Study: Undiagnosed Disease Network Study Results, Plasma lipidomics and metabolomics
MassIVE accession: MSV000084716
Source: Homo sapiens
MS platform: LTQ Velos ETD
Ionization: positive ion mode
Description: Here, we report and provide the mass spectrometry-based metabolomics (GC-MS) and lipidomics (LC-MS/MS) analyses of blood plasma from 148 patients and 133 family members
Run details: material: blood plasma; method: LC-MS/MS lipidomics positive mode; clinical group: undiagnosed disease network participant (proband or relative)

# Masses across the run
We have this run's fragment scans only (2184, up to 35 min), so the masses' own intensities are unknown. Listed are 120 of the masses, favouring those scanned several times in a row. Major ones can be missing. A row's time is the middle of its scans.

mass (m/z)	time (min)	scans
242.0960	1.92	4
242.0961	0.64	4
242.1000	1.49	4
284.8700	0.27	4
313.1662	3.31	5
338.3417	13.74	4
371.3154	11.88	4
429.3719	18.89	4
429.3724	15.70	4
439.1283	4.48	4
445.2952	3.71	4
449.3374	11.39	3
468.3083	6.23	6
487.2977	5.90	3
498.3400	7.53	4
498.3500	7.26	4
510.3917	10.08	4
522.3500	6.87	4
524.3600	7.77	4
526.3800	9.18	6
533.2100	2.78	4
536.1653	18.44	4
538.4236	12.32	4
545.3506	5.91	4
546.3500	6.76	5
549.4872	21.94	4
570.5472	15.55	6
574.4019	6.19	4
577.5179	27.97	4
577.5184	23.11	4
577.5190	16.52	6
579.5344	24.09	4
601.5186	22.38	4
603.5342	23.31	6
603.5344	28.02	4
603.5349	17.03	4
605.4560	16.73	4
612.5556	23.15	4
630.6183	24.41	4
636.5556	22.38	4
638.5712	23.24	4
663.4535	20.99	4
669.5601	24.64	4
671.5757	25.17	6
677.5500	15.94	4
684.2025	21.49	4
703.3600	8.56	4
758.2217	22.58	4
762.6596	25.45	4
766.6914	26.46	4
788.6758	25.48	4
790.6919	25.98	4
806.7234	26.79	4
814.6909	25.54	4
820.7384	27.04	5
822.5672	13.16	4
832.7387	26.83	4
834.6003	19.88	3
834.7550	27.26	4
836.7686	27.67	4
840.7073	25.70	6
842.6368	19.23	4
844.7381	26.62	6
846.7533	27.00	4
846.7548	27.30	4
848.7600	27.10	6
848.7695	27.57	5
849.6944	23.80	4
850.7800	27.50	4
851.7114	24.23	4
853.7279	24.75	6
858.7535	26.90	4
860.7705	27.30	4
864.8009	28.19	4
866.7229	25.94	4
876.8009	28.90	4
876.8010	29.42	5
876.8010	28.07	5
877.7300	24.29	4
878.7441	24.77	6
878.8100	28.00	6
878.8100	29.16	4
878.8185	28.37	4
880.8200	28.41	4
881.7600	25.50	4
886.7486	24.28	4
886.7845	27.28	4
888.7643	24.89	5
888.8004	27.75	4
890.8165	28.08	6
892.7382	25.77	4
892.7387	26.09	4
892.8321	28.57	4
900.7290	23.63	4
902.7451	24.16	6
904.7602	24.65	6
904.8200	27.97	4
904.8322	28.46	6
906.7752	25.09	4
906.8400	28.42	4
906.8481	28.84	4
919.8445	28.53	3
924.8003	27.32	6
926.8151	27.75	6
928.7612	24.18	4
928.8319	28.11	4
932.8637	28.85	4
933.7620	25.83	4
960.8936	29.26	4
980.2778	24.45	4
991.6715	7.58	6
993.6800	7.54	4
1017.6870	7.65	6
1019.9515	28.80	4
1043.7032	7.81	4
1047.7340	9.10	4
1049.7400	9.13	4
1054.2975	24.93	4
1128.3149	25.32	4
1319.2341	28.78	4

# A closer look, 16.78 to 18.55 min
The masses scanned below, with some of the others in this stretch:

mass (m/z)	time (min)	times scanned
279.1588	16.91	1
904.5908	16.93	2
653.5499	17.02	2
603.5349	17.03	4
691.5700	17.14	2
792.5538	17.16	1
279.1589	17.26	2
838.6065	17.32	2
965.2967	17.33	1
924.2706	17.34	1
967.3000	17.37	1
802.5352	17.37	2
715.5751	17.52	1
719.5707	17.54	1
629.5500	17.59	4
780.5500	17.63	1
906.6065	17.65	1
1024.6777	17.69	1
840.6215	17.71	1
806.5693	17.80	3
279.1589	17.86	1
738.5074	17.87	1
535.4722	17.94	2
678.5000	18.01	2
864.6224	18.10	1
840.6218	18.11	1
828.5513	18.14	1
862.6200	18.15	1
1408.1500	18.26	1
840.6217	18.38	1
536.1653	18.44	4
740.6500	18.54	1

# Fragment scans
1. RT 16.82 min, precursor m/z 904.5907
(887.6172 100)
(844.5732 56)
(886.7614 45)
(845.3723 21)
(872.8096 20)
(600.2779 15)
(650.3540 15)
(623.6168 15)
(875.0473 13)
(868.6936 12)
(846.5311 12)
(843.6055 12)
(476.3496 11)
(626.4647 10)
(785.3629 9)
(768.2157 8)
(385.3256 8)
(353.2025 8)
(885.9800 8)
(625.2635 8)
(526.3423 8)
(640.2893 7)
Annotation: Tentative composition C47H87NO13P+. Much of the strong signal is not assigned to this ion.

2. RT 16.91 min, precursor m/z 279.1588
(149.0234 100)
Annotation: C16H23O4+; most likely C16H22O4 as [M+H]+. No structure assigned. Confidence 0.85. Class: Benzene and substituted derivatives.
Chance of each structure for C16H22O4 [M+H]+:
- Dibutyl phthalate, CCCCOC(=O)c1ccccc1C(=O)OCCCC (27%)
- Diisobutyl phthalate, CC(C)COC(=O)c1ccccc1C(=O)OCC(C)C (5%)
- Octyl hydrogen phthalate, CCCCCCCCOC(=O)c1ccccc1C(=O)O (4%)
- none of these (64%)
Peaks:
- 149.0234: C8H5O3+

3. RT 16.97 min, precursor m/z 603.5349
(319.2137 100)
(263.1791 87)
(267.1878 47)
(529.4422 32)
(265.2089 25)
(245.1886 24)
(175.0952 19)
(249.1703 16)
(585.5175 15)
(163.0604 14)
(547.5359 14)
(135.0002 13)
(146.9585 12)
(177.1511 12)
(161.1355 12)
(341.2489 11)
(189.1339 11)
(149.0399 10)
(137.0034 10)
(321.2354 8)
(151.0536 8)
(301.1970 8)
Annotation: Ion formula C39H71O4+; adduct and structure open. A better scan would help confirm this. Much of the strong signal is not assigned to this ion.

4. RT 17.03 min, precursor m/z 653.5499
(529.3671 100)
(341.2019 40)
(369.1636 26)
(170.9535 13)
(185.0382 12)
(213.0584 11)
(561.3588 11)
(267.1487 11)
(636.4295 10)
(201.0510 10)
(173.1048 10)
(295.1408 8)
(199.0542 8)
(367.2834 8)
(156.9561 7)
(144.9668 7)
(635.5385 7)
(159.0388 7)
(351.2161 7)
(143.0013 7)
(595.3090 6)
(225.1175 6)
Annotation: Ion formula C43H73O4+; adduct and structure open. A better scan would help confirm this. Much of the strong signal is not assigned to this ion.

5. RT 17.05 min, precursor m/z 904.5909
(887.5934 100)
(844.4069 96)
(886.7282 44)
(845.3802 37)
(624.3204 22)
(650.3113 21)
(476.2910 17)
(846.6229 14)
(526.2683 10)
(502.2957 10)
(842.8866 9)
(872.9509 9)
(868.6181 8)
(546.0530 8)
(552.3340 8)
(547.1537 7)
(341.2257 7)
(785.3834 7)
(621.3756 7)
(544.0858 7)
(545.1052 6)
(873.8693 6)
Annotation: Tentative composition C47H87NO13P+.

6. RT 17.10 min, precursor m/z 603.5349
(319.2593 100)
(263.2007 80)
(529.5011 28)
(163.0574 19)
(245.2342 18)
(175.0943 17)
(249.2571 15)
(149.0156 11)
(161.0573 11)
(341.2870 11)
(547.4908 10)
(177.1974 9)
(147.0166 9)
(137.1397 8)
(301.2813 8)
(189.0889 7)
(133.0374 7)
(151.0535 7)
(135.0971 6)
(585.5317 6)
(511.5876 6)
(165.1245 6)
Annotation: Tentative composition C39H71O4+. Much of the strong signal is not assigned to this ion.

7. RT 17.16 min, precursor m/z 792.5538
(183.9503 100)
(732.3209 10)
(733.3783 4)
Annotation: Tentative composition C45H79NO8P+. A better scan would help confirm this. Much of the strong signal is not assigned to this ion.

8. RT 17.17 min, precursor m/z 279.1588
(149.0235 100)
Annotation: C16H23O4+; most likely C16H22O4 as [M+H]+. No structure assigned. Confidence 0.81. Class: Benzene and substituted derivatives.
Chance of each structure for C16H22O4 [M+H]+:
- Dibutyl phthalate, CCCCOC(=O)c1ccccc1C(=O)OCCCC (27%)
- Diisobutyl phthalate, CC(C)COC(=O)c1ccccc1C(=O)OCC(C)C (5%)
- Octyl hydrogen phthalate, CCCCCCCCOC(=O)c1ccccc1C(=O)O (5%)
- none of these (63%)
Peaks:
- 149.0235: C8H5O3+

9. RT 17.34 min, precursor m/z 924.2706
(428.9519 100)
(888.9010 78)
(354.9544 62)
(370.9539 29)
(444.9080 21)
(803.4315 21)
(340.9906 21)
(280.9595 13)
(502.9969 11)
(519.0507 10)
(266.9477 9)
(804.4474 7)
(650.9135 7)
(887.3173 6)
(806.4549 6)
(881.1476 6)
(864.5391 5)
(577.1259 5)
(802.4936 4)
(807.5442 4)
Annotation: Reads as siloxane background ion. A better scan would help confirm this. Confidence 0.93.

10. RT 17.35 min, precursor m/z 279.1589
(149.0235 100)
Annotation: C16H23O4+; most likely C16H22O4 as [M+H]+. No structure assigned. Confidence 0.85. Class: Benzene and substituted derivatives.
Chance of each structure for C16H22O4 [M+H]+:
- Dibutyl phthalate, CCCCOC(=O)c1ccccc1C(=O)OCCCC (27%)
- Diisobutyl phthalate, CC(C)COC(=O)c1ccccc1C(=O)OCC(C)C (5%)
- Octyl hydrogen phthalate, CCCCCCCCOC(=O)c1ccccc1C(=O)O (5%)
- none of these (63%)
Peaks:
- 149.0235: C8H5O3+

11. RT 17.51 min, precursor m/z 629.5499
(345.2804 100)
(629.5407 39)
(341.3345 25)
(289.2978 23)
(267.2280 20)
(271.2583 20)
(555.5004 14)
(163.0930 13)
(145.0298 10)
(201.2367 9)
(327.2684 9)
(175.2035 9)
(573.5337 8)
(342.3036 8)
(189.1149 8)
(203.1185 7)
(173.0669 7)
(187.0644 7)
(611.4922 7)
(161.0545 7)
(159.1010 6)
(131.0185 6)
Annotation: Tentative composition C41H73O4+.

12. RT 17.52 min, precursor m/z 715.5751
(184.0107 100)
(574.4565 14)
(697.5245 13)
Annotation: Tentative composition C40H80N2O6P+. A better scan would help confirm this.

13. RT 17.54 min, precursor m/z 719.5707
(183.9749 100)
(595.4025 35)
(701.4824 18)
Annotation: Tentative composition C39H80N2O7P+. A better scan would help confirm this.

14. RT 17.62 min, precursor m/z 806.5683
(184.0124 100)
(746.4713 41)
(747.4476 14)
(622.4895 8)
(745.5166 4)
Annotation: Tentative composition C46H81NO8P+. A better scan would help confirm this. Confidence 0.80.
Peaks:
- 745.5166: C44H74O7P+ loss of C2H7NO

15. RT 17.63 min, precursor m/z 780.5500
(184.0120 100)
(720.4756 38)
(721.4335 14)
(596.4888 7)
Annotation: Tentative composition C44H79NO8P+. A better scan would help confirm this.

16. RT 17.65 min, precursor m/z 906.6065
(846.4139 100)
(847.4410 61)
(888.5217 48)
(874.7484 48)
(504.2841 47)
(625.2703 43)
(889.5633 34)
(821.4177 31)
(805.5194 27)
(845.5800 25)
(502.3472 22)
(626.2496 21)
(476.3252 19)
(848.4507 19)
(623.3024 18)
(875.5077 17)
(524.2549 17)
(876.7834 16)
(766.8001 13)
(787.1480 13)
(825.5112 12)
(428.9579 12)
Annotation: Tentative composition C47H89NO13P+. Another ion of the same compound would help confirm this. Much of the strong signal is not assigned to this ion.

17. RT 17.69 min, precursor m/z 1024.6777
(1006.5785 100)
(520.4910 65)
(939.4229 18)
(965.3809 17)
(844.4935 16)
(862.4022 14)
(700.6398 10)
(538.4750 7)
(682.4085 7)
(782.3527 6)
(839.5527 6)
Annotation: Tentative composition C52H98NO18+. A better scan would help confirm this. Much of the strong signal is not assigned to this ion.

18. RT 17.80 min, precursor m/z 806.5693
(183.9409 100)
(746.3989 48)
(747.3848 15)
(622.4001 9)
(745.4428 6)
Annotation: Tentative composition C46H81NO8P+. Confidence 0.87.

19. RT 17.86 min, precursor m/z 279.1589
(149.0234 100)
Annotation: C16H23O4+; most likely C16H22O4 as [M+H]+. No structure assigned. Confidence 0.72. Class: Benzene and substituted derivatives. A better scan would help confirm this.
Chance of each structure for C16H22O4 [M+H]+:
- Dibutyl phthalate, CCCCOC(=O)c1ccccc1C(=O)OCCCC (25%)
- Diisobutyl phthalate, CC(C)COC(=O)c1ccccc1C(=O)OCC(C)C (7%)
- Octyl hydrogen phthalate, CCCCCCCCOC(=O)c1ccccc1C(=O)O (6%)
- none of these (62%)
Peaks:
- 149.0234: C8H5O3+

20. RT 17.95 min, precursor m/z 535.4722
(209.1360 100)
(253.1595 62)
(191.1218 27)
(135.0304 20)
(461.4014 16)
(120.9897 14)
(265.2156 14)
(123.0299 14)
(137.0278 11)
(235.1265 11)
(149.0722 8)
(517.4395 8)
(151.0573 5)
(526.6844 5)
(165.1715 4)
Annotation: Ion formula C34H63O4+; adduct and structure open. A better scan would help confirm this. Much of the strong signal is not assigned to this ion.

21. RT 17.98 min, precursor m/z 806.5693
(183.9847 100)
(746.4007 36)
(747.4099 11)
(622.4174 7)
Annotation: Ion formula C46H81NO8P+; adduct and structure open. A better scan would help confirm this. Much of the strong signal is not assigned to this ion.

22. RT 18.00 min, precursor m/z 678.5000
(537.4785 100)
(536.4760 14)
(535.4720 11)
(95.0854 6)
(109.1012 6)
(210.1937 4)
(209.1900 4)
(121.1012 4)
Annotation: By mass alone: 109.1012 C8H13+, 95.0854 C7H11+.

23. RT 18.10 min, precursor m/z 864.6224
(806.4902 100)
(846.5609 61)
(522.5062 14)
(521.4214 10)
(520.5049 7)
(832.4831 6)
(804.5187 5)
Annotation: Tentative composition C46H88NO13+. What was isolated is the M+2 isotope of that ion.

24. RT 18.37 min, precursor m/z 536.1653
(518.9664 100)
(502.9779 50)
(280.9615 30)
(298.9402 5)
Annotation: Reads as siloxane background ion. A better scan would help confirm this. Confidence 0.93.

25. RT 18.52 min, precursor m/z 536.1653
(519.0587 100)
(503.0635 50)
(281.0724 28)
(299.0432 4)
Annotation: Reads as siloxane background ion. A better scan would help confirm this. Confidence 0.93.

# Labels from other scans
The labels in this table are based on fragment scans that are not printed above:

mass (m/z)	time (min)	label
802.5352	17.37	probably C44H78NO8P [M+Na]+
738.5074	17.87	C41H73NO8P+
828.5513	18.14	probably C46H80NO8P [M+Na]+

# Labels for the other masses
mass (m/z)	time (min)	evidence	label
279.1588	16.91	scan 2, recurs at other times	probably C16H22O4 [M+H]+ (perhaps background, or a peak's tail)
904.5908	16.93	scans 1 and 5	tentatively C47H87NO13P+ (the spectrum may be mixed)
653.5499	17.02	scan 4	probably C43H73O4+ (the spectrum may be mixed)
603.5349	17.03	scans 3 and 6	probably C39H71O4+ (the spectrum may be mixed)
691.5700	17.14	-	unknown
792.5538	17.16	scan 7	tentatively C45H79NO8P+ (the spectrum may be mixed)
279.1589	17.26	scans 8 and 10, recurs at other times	probably C16H22O4 [M+H]+ (perhaps background, or a peak's tail)
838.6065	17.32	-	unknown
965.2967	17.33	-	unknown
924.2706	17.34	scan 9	probably a siloxane background ion
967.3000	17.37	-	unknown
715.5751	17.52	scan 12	tentatively C40H80N2O6P+
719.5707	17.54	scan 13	tentatively C39H80N2O7P+
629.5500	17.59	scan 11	tentatively C41H73O4+
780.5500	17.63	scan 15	tentatively C44H79NO8P+
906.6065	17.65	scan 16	tentatively C47H89NO13P+ (the spectrum may be mixed)
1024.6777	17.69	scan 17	tentatively C52H98NO18+ (the spectrum may be mixed)
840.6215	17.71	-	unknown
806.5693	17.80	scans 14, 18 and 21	tentatively C46H81NO8P+
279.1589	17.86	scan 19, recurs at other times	probably C16H22O4 [M+H]+ (perhaps background, or a peak's tail)
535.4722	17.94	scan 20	probably C34H63O4+ (the spectrum may be mixed)
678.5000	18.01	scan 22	unknown
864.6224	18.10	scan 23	perhaps an isotope peak of C46H88NO13+
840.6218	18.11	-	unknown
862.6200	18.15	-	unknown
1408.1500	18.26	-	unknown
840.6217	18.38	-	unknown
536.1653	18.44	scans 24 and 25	probably a siloxane background ion
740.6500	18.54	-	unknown